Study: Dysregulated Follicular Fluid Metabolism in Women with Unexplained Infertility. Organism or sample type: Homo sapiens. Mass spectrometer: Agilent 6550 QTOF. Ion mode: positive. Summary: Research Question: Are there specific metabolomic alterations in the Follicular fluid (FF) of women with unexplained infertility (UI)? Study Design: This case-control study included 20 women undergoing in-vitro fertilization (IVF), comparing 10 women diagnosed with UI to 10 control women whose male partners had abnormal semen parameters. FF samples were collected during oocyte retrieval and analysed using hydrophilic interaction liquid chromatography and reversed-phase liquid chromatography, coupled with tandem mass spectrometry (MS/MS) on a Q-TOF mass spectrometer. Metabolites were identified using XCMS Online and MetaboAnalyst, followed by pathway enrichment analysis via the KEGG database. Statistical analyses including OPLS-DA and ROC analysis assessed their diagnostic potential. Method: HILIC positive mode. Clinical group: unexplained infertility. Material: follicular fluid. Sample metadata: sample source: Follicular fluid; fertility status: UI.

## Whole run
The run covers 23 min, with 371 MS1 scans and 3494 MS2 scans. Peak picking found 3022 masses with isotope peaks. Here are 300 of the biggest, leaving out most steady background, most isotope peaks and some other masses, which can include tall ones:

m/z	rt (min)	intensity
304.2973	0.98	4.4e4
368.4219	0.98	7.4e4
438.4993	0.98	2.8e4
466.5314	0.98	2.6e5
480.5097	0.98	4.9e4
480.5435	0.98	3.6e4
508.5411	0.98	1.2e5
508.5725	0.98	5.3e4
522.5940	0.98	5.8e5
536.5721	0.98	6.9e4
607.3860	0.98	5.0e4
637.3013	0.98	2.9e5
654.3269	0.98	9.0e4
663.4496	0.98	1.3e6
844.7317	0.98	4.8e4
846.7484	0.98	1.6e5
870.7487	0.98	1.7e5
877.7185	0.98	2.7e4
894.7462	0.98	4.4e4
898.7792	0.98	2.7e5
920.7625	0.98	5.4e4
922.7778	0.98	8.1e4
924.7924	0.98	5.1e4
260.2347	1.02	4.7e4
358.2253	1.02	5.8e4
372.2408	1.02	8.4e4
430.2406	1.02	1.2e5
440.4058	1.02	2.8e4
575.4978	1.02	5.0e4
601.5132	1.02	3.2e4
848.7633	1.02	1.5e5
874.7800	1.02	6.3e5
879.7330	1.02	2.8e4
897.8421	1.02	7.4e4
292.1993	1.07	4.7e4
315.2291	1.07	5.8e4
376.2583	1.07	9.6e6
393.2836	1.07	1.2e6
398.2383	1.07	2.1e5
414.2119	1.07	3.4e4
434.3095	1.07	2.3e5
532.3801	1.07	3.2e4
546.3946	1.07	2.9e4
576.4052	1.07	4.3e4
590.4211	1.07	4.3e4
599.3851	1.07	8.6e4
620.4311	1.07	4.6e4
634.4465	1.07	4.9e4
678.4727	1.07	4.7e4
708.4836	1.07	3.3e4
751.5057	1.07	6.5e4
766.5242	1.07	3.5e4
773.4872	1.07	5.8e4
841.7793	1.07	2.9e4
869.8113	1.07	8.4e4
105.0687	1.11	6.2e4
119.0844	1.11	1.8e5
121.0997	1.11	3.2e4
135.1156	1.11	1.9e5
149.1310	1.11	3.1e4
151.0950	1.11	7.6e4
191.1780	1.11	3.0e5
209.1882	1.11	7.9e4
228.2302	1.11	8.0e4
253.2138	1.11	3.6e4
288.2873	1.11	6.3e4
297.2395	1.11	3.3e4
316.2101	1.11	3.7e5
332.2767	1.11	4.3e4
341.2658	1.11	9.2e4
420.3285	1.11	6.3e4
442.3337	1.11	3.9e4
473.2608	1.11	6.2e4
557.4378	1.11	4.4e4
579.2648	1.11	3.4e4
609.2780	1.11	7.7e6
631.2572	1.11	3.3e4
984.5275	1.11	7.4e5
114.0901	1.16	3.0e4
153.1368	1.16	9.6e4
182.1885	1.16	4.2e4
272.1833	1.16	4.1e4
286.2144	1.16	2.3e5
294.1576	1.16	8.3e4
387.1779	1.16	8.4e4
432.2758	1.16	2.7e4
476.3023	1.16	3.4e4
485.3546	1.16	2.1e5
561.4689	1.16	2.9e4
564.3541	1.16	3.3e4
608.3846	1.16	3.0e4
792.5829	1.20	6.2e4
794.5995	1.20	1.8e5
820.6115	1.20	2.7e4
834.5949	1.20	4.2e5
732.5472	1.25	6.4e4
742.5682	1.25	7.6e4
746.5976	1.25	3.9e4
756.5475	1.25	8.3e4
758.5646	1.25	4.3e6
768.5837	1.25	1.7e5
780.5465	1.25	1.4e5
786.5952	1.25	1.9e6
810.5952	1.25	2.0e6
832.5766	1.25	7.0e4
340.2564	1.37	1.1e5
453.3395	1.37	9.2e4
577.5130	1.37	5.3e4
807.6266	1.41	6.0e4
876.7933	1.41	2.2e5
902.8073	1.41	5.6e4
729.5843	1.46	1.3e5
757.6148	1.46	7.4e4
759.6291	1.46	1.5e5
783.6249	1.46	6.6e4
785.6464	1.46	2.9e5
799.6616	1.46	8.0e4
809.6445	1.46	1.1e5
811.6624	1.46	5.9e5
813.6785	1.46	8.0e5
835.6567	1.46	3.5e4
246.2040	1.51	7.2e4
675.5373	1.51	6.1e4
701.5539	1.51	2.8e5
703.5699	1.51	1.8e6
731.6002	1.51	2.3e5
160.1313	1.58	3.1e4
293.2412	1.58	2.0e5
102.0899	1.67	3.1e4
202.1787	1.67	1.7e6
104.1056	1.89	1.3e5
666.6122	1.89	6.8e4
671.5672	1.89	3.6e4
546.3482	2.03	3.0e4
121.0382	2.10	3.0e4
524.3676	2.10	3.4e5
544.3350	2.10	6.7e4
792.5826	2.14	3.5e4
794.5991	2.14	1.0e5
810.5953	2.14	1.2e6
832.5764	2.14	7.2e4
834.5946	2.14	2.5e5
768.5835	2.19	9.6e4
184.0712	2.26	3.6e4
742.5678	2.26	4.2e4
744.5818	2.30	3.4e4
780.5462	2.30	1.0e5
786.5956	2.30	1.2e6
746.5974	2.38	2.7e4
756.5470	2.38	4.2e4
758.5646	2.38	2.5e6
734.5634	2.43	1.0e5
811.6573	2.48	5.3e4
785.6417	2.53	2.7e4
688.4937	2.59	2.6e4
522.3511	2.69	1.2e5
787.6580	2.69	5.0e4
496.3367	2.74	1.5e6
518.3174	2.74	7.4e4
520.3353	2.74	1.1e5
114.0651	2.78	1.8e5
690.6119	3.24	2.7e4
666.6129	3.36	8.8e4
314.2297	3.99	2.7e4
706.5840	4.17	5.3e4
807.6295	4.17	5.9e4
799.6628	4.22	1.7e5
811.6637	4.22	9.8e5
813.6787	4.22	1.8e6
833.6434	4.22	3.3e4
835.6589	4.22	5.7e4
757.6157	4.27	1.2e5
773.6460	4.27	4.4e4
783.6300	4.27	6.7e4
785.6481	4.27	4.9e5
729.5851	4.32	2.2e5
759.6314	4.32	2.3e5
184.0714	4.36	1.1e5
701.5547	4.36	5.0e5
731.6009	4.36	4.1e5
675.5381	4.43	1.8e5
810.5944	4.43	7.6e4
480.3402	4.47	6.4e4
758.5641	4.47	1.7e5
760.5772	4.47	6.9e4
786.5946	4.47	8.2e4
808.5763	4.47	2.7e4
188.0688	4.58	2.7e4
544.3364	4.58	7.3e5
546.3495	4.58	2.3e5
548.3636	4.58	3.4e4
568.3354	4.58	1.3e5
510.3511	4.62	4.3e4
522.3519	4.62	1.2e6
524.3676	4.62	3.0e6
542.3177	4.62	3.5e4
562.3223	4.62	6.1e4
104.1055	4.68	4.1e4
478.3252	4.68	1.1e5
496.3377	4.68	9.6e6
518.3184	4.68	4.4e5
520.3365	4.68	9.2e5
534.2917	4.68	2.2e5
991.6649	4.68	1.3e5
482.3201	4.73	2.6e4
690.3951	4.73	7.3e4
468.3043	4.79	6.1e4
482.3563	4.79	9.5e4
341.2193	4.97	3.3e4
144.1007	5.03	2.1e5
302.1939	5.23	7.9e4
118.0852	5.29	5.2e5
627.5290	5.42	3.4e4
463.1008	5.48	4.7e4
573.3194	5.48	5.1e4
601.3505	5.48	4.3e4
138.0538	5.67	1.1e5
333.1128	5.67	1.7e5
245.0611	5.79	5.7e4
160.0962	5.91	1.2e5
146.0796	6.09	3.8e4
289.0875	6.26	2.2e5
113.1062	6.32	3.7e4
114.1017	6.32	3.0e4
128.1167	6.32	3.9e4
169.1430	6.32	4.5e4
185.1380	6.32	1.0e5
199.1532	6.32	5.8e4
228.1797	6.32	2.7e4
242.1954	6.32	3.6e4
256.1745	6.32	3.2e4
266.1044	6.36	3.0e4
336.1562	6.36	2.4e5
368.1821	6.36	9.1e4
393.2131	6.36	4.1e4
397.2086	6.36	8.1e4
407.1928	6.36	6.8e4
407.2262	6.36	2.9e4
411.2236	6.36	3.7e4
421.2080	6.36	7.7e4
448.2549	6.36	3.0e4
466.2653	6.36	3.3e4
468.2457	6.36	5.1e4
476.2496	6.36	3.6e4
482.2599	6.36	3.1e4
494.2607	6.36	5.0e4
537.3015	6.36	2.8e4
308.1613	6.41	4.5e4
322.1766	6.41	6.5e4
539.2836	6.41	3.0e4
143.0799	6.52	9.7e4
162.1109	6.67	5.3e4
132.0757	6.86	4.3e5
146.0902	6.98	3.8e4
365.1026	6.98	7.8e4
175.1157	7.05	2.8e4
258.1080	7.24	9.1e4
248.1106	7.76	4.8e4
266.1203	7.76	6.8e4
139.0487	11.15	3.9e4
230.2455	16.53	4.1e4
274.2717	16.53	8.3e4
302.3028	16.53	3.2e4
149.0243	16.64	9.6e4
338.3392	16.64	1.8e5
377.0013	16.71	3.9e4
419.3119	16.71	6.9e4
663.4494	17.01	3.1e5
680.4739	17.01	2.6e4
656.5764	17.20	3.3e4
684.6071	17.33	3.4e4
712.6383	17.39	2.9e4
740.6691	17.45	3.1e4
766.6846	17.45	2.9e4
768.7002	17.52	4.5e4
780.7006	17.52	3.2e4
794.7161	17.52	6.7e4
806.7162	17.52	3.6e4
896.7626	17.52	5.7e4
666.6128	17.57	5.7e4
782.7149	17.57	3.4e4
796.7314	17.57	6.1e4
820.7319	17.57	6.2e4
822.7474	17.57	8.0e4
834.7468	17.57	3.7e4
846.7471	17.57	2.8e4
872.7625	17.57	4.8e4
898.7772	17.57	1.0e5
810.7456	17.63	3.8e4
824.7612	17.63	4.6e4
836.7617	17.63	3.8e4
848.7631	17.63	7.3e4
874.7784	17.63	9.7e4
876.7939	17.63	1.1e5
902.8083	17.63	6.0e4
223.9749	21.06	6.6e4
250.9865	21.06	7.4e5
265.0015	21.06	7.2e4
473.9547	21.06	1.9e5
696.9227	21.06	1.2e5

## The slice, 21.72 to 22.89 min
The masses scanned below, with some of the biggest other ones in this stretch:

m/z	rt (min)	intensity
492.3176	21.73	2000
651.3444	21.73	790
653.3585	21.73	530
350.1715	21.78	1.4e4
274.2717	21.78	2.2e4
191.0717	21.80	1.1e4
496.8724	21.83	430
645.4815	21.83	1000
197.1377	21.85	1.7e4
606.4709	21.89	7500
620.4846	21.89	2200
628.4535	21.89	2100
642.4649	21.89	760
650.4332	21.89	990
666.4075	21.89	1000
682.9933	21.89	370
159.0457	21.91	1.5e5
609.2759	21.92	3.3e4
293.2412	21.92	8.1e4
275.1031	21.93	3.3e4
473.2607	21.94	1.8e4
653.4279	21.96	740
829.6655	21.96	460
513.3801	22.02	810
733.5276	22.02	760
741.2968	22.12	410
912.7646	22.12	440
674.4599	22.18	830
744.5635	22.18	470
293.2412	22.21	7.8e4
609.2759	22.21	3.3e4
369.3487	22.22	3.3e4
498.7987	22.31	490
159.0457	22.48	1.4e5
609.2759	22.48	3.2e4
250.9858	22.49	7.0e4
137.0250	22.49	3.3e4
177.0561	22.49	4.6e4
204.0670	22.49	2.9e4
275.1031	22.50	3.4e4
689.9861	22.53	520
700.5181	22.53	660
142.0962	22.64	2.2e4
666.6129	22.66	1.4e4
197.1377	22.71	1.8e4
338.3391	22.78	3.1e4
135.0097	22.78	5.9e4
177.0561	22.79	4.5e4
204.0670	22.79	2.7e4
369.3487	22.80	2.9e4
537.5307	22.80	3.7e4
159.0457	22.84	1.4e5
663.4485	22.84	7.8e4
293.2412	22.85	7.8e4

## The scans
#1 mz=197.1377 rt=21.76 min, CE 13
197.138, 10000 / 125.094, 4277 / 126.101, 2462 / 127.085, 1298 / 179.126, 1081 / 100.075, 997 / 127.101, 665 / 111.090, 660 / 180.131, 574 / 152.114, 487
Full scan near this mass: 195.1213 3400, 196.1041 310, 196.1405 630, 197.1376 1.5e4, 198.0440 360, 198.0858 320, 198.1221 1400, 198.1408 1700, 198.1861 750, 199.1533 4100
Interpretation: Precursor loses H2O to 179.126. Fragments with one fitting formula: 127.085 C6H11N2O+, 126.101 C6H12N3+, 100.075 C5H10NO+. Formula candidates: C9H17N4O+, score 0.39.

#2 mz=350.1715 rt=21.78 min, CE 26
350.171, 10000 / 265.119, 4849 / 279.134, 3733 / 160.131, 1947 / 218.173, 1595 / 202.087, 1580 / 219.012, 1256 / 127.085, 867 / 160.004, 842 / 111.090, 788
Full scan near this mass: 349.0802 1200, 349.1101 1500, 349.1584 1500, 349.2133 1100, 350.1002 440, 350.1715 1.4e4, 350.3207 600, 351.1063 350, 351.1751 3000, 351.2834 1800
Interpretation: Fragments with one fitting formula: 127.085 C6H11N2O+, 111.090 C6H11N2+.

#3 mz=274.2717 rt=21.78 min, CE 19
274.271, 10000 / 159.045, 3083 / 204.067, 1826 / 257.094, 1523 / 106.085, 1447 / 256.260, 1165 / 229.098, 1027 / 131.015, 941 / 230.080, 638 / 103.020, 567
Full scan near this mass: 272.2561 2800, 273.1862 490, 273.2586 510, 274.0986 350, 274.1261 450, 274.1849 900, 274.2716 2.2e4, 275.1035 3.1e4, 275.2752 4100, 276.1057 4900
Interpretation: Ion C16H36NO2+, likely [M+H]+ of C16H35NO2; structure open.

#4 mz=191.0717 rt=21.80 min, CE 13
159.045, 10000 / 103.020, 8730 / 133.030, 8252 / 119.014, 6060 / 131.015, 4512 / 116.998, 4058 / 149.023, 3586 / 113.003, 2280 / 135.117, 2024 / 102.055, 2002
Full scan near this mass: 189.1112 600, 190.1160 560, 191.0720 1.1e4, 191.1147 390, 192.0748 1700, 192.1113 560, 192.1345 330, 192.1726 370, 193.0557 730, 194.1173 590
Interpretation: Precursor loses CH4O to 159.045.

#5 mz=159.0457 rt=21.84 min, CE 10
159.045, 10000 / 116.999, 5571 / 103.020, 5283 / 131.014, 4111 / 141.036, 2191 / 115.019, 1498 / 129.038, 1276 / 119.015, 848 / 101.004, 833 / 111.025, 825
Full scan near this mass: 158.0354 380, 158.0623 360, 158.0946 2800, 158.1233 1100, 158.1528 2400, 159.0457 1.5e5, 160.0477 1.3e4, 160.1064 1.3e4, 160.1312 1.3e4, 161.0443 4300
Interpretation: Precursor loses C2H4 to 131.014, C3H6 to 116.999.

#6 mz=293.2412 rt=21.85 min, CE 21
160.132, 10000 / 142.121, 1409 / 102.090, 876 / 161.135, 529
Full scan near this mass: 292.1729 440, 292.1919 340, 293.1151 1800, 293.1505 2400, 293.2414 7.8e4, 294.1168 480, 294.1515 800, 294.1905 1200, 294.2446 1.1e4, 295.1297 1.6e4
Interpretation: [M+H]+ of C14H32N2O4: Edetol, CC(O)CN(CCN(CC(C)O)CC(C)O)CC(C)O, or an isomer much like it.
Peak assignments:
102.090 = C5H12NO+
142.121 = C8H16NO+
160.132 = C8H18NO2+
Candidates for C14H32N2O4 [M+H]+, with the chance of each:
Edetol, CC(O)CN(CCN(CC(C)O)CC(C)O)CC(C)O, p=0.47
something else, p=0.53

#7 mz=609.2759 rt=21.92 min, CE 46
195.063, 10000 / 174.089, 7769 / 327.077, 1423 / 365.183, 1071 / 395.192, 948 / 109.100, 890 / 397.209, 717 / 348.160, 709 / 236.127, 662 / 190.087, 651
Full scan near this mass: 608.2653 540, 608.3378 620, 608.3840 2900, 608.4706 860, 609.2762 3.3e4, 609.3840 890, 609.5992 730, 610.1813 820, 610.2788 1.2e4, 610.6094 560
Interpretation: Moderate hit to Reserpine, COC(=O)C1C2CC3c4[nH]c5cc(OC)ccc5c4CCN3CC2CC(OC(=O)c2cc(OC)c(OC)c(OC)c2)C1OC; C33H40N2O9 as [M+H]+. The formula is firmer than the structure.
Peak assignments:
174.089 = C11H12NO+
195.063 = C10H11O4+
365.183 = C22H25N2O3+

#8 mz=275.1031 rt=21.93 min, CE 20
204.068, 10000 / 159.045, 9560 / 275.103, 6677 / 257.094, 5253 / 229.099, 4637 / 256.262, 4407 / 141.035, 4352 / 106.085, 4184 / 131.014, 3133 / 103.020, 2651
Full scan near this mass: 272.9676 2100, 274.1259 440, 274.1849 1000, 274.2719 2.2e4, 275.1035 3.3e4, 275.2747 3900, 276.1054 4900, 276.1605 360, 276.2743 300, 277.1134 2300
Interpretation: Fragments with one fitting formula: 106.085 C4H12NO2+.

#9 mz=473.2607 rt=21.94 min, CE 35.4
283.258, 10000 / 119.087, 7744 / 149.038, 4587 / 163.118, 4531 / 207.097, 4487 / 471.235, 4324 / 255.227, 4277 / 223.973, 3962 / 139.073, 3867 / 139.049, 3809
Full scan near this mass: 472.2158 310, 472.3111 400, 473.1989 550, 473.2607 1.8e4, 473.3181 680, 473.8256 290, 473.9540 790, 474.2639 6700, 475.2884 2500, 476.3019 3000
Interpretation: Fragments with one fitting formula: 139.049 C6H7N2O2+.

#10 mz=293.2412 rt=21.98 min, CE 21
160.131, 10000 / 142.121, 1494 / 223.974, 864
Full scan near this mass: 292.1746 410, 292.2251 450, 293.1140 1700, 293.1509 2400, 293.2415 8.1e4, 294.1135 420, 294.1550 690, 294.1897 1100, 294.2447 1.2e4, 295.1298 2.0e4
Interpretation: [M+H]+ of C14H32N2O4: Edetol, CC(O)CN(CCN(CC(C)O)CC(C)O)CC(C)O, or an isomer much like it.
Peak assignments:
142.121 = C8H16NO+
160.131 = C8H18NO2+
Candidates for C14H32N2O4 [M+H]+, with the chance of each:
Edetol, CC(O)CN(CCN(CC(C)O)CC(C)O)CC(C)O, p=0.46
something else, p=0.54

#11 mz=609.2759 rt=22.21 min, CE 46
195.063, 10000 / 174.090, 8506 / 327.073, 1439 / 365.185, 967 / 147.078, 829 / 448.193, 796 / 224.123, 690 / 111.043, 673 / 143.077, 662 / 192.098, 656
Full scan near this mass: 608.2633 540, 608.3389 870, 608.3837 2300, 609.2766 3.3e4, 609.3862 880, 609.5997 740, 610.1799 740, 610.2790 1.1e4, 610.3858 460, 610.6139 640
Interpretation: [M+H]+ of C33H40N2O9: Reserpine, COC(=O)C1C2CC3c4[nH]c5cc(OC)ccc5c4CCN3CC2CC(OC(=O)c2cc(OC)c(OC)c(OC)c2)C1OC, or an isomer much like it.
Peak assignments:
111.043 = C6H7O2+
147.078 = C10H11O+
195.063 = C10H11O4+
327.073 = C20H11N2O3+
365.185 = C27H25O+
Candidates for C33H40N2O9 [M+H]+, with the chance of each:
Reserpine, COC(=O)C1C2CC3c4[nH]c5cc(OC)ccc5c4CCN3CC2CC(OC(=O)c2cc(OC)c(OC)c(OC)c2)C1OC, p=0.38
Methoserpidine, COC(=O)C1C2CC3c4[nH]c5ccc(OC)cc5c4CCN3CC2CC(OC(=O)c2cc(OC)c(OC)c(OC)c2)C1OC, p=0.09
something else, p=0.53

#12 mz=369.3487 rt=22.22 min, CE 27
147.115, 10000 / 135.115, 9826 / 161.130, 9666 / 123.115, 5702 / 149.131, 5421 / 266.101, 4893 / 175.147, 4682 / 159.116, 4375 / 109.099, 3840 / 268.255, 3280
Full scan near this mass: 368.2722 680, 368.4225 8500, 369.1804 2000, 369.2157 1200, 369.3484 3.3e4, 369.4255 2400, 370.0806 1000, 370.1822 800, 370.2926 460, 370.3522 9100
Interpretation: Ion formula C27H45+; adduct and structure open.
Peak assignments:
109.099 = C8H13+
123.115 = C9H15+
135.115 = C10H15+
147.115 = C11H15+
149.131 = C11H17+
159.116 = C12H15+
161.130 = C12H17+
175.147 = C13H19+

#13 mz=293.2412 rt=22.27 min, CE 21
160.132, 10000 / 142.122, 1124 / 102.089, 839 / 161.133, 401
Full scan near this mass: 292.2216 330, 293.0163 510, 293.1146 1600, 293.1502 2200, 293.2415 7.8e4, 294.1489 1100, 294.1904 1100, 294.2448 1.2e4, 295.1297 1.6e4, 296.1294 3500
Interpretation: [M+H]+ of C14H32N2O4: Edetol, CC(O)CN(CCN(CC(C)O)CC(C)O)CC(C)O, or an isomer much like it.
Peak assignments:
102.089 = C5H12NO+
160.132 = C8H18NO2+
Candidates for C14H32N2O4 [M+H]+, with the chance of each:
Edetol, CC(O)CN(CCN(CC(C)O)CC(C)O)CC(C)O, p=0.47
something else, p=0.53

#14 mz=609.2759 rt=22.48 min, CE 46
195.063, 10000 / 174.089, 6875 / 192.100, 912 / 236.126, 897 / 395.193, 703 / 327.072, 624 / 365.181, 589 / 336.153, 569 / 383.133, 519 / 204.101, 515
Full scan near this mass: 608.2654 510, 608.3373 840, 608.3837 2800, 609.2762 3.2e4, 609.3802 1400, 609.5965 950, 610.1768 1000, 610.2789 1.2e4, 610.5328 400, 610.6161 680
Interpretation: Level 3: C33H40N2O9 | [M+H]+ | Reserpine or isomer | COC(=O)C1C2CC3c4[nH]c5cc(OC)ccc5c4CCN3CC2CC(OC(=O)c2cc(OC)c(OC)c(OC)c2)C1OC.
Peak assignments:
174.089 = C11H12NO+
192.100 = C11H14NO2+
195.063 = C10H11O4+
236.126 = C13H18NO3+
365.181 = C22H25N2O3+

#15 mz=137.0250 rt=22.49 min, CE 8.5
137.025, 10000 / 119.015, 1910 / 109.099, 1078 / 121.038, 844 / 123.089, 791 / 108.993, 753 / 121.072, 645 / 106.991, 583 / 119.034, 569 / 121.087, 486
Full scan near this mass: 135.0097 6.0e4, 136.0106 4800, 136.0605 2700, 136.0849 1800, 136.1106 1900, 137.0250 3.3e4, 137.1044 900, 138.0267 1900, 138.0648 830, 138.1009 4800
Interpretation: Precursor loses H2O to 119.015, C2H4 to 108.993.

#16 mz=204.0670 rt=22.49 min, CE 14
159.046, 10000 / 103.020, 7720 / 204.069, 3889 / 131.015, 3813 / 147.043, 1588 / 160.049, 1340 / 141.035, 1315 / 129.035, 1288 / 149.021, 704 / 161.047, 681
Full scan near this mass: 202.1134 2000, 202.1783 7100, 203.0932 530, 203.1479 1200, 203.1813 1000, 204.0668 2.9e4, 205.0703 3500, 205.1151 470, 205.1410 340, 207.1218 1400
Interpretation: Precursor loses CH3NO to 159.046, C2H5NO2 to 129.035.

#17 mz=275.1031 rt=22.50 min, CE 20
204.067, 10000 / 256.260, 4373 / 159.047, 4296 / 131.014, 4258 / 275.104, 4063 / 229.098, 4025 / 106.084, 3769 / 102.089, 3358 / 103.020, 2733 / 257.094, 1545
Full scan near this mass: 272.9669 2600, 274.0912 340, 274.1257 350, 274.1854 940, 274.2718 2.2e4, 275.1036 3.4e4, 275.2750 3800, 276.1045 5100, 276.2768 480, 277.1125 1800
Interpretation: Precursor loses CH2O2 to 229.098.

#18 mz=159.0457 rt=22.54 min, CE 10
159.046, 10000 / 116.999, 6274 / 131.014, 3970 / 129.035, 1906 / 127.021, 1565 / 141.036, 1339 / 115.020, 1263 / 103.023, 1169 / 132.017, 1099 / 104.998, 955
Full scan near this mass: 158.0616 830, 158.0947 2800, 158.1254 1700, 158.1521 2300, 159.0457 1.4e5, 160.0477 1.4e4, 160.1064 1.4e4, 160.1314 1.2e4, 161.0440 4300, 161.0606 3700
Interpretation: Precursor loses C2H4 to 131.014, CH2O to 129.035, C3H6 to 116.999.

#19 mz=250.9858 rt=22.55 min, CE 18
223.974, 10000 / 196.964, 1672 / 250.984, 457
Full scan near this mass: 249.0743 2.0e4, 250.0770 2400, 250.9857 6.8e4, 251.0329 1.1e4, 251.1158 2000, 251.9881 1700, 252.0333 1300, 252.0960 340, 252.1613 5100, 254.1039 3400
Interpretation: Reads as inorganic or metal-containing ion. This scan alone may not settle the call.

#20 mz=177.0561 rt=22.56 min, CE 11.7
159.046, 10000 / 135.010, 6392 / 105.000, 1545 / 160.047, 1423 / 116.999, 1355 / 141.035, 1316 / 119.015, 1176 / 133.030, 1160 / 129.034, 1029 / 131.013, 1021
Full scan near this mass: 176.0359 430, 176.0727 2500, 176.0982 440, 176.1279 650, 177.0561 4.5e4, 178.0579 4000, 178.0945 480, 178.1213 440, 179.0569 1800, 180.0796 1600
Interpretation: Probably not a sample metabolite as such: aluminium adduct ion, AlC5H12NO4+.

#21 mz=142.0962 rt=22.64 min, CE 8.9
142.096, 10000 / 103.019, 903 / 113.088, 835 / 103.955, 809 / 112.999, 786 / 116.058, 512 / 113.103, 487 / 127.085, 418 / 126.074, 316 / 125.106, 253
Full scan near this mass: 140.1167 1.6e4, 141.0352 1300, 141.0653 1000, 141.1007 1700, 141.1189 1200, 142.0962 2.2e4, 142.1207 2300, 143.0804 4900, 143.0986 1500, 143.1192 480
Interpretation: Fragments with one fitting formula: 127.085 C6H11N2O+.

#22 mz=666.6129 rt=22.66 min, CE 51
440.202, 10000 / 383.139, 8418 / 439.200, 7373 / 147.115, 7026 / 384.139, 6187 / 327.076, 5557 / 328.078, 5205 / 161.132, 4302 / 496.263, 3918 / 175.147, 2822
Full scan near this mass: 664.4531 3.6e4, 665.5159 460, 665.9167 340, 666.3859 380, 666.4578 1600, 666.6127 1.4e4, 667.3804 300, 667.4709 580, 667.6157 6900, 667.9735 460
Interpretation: Best ion formula, uncertain: C45H80NO2+. Much of the strong signal is not assigned to this ion.

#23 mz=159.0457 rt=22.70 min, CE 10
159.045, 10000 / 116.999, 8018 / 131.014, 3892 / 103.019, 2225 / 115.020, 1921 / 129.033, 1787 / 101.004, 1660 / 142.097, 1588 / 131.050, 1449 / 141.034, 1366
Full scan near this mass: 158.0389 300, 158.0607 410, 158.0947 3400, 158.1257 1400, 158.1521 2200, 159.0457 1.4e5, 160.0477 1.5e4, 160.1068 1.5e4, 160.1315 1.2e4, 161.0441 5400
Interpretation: Precursor loses H2O to 141.034, CO to 131.050, C2H4 to 131.014, C3H6 to 116.999.

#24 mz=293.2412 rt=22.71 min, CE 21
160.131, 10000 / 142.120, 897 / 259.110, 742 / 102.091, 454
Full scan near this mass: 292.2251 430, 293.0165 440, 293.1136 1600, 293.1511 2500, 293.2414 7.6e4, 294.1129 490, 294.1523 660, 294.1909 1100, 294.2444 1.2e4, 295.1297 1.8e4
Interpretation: Tentatively Edetol, CC(O)CN(CCN(CC(C)O)CC(C)O)CC(C)O (C14H32N2O4, [M+H]+). The call may need more than this one scan.
Peak assignments:
102.091 = C5H12NO+
160.131 = C8H18NO2+
Candidates for C14H32N2O4 [M+H]+, with the chance of each:
Edetol, CC(O)CN(CCN(CC(C)O)CC(C)O)CC(C)O, p=0.60
something else, p=0.40

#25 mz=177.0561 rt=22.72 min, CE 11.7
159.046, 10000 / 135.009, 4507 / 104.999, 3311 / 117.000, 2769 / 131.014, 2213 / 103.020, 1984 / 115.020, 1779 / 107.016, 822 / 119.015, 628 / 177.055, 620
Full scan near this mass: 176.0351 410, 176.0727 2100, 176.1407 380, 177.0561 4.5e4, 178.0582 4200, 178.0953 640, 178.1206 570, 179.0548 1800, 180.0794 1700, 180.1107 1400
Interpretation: Probably not a sample metabolite as such: aluminium adduct ion, AlC5H12NO4+.

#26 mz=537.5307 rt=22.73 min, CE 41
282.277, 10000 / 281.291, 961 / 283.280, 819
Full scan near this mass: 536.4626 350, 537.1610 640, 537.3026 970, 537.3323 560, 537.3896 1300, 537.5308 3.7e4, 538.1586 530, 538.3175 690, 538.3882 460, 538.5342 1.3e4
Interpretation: Tentatively N-[2-(hexadecanoylamino)ethyl]hexadecanamide, CCCCCCCCCCCCCCCC(=O)NCCNC(=O)CCCCCCCCCCCCCCC or a related isomer (C34H68N2O2, [M+H]+).
Peak assignments:
281.291 = C18H37N2+
282.277 = C18H36NO+

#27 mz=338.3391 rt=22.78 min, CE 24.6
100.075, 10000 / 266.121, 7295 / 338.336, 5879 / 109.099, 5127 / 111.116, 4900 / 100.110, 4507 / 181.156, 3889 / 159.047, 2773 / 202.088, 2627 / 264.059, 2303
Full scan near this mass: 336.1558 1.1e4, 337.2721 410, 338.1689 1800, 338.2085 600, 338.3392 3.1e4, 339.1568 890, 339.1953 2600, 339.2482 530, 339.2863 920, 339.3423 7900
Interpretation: Best ion formula, uncertain: C22H44NO+. Much of the strong signal is not assigned to this ion.

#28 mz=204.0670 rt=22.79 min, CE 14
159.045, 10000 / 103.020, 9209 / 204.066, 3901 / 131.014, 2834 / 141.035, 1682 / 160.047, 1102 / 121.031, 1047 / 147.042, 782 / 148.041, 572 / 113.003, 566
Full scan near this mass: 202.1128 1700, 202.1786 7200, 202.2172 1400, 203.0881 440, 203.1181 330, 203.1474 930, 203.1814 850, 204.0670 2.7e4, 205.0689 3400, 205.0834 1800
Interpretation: Precursor loses CH3NO to 159.045. Formula candidates: C8H14NO3S+, score 0.84. Under C8H14NO3S+: assigned ions: 159.045 C7H11O2S+, 148.041 C5H10NO2S+, 141.035 C7H9OS+, 131.014 C5H7O2S+, 121.031 C4H9O2S+, 103.020 C4H7OS+.

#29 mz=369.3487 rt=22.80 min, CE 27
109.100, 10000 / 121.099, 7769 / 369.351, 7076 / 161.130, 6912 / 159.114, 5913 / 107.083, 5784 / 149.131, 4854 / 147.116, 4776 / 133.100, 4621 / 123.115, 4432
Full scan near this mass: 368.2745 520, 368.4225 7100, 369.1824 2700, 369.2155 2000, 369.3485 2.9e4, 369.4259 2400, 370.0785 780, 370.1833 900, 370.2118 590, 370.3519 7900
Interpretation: Best ion formula, uncertain: C27H45+.

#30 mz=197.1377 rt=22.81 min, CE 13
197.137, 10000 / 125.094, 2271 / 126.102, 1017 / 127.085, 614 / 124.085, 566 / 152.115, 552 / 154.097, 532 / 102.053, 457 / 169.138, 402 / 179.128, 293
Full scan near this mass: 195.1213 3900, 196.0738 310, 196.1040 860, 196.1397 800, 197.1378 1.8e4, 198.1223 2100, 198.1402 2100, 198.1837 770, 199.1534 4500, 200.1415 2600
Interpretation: Precursor loses H2O to 179.128.

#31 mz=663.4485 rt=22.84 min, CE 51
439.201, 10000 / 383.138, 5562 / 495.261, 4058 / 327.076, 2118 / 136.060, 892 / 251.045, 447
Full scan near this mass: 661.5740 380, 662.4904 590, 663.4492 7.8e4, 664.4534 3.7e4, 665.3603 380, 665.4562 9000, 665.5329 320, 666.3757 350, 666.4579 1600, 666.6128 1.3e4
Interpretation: Ion formula C42H64O4P+; adduct and structure open. This scan alone may not settle the call.

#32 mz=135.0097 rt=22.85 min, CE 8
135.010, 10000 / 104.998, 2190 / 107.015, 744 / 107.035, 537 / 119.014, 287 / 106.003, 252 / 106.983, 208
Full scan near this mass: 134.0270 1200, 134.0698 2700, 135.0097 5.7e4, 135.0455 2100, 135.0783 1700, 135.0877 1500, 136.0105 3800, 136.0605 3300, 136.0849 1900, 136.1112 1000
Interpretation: Precursor loses CO to 107.015, CH2O to 104.998.

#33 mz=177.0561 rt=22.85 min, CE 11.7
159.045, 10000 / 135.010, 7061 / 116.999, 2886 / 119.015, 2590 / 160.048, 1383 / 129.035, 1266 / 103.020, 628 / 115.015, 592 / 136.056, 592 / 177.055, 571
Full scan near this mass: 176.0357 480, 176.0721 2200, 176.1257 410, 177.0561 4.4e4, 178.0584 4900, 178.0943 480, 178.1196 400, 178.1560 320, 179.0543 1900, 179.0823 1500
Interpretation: Probably not a sample metabolite as such: aluminium adduct ion, AlC5H12NO4+.

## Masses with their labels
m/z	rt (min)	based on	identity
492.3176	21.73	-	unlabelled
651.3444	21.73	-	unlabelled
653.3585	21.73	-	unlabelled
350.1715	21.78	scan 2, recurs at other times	unlabelled (perhaps background, or a peak's tail)
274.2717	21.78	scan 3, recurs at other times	probably C16H35NO2 [M+H]+ (perhaps background, or a peak's tail)
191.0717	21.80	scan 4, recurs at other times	unlabelled (perhaps background, or a peak's tail)
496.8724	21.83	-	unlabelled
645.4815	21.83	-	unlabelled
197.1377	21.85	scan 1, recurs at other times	unlabelled (perhaps background, or a peak's tail)
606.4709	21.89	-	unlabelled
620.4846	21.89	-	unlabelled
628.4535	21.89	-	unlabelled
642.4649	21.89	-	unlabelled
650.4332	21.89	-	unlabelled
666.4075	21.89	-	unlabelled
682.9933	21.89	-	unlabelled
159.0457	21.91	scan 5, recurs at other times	unlabelled (perhaps background, or a peak's tail)
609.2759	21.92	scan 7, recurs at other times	tentatively Reserpine or an isomer, C33H40N2O9 [M+H]+, often an added standard (perhaps background, or a peak's tail)
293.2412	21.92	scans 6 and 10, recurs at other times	Edetol or an isomer, C14H32N2O4 [M+H]+, usually a lab contaminant (perhaps background, or a peak's tail)
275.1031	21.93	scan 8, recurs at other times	unlabelled (perhaps background, or a peak's tail)
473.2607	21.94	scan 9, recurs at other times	unlabelled (perhaps background, or a peak's tail)
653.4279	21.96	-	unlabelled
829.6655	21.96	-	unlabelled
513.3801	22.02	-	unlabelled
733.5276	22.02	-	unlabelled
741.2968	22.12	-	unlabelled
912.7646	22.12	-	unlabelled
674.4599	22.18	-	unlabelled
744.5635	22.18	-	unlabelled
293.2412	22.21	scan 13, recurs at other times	Edetol or an isomer, C14H32N2O4 [M+H]+, usually a lab contaminant (perhaps background, or a peak's tail)
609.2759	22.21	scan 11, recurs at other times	Reserpine or an isomer, C33H40N2O9 [M+H]+, often an added standard (perhaps background, or a peak's tail)
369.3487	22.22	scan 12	C27H45+
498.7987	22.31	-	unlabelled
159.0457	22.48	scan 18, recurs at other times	unlabelled (perhaps background, or a peak's tail)
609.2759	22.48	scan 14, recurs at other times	tentatively Reserpine or an isomer, C33H40N2O9 [M+H]+, often an added standard (perhaps background, or a peak's tail)
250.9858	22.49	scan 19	probably an inorganic or metal-containing ion
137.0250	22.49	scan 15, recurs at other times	unlabelled (perhaps background, or a peak's tail)
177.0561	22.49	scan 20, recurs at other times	probably an aluminium adduct ion (perhaps background, or a peak's tail)
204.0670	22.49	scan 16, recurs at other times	unlabelled (perhaps background, or a peak's tail)
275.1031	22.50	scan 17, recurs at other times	unlabelled (perhaps background, or a peak's tail)
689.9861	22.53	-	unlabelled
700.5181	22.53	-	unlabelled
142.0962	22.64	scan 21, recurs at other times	unlabelled (perhaps background, or a peak's tail)
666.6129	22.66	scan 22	tentatively C45H80NO2+ (the spectrum may be mixed)
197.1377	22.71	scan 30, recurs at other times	unlabelled (perhaps background, or a peak's tail)
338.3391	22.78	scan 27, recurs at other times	tentatively C22H44NO+ (the spectrum may be mixed) (perhaps background, or a peak's tail)
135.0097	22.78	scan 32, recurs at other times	unlabelled (perhaps background, or a peak's tail)
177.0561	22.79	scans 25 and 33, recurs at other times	probably an aluminium adduct ion (perhaps background, or a peak's tail)
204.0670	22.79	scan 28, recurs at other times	unlabelled (perhaps background, or a peak's tail)
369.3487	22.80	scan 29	tentatively C27H45+
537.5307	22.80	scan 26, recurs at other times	tentatively N-[2-(hexadecanoylamino)ethyl]hexadecanamide or an isomer, C34H68N2O2 [M+H]+, usually a lab contaminant (perhaps background, or a peak's tail)
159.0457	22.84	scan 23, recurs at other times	unlabelled (perhaps background, or a peak's tail)
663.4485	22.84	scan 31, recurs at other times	probably C42H64O4P+ (perhaps background, or a peak's tail)
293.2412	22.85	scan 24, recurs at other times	tentatively Edetol, C14H32N2O4 [M+H]+, usually a lab contaminant (perhaps background, or a peak's tail)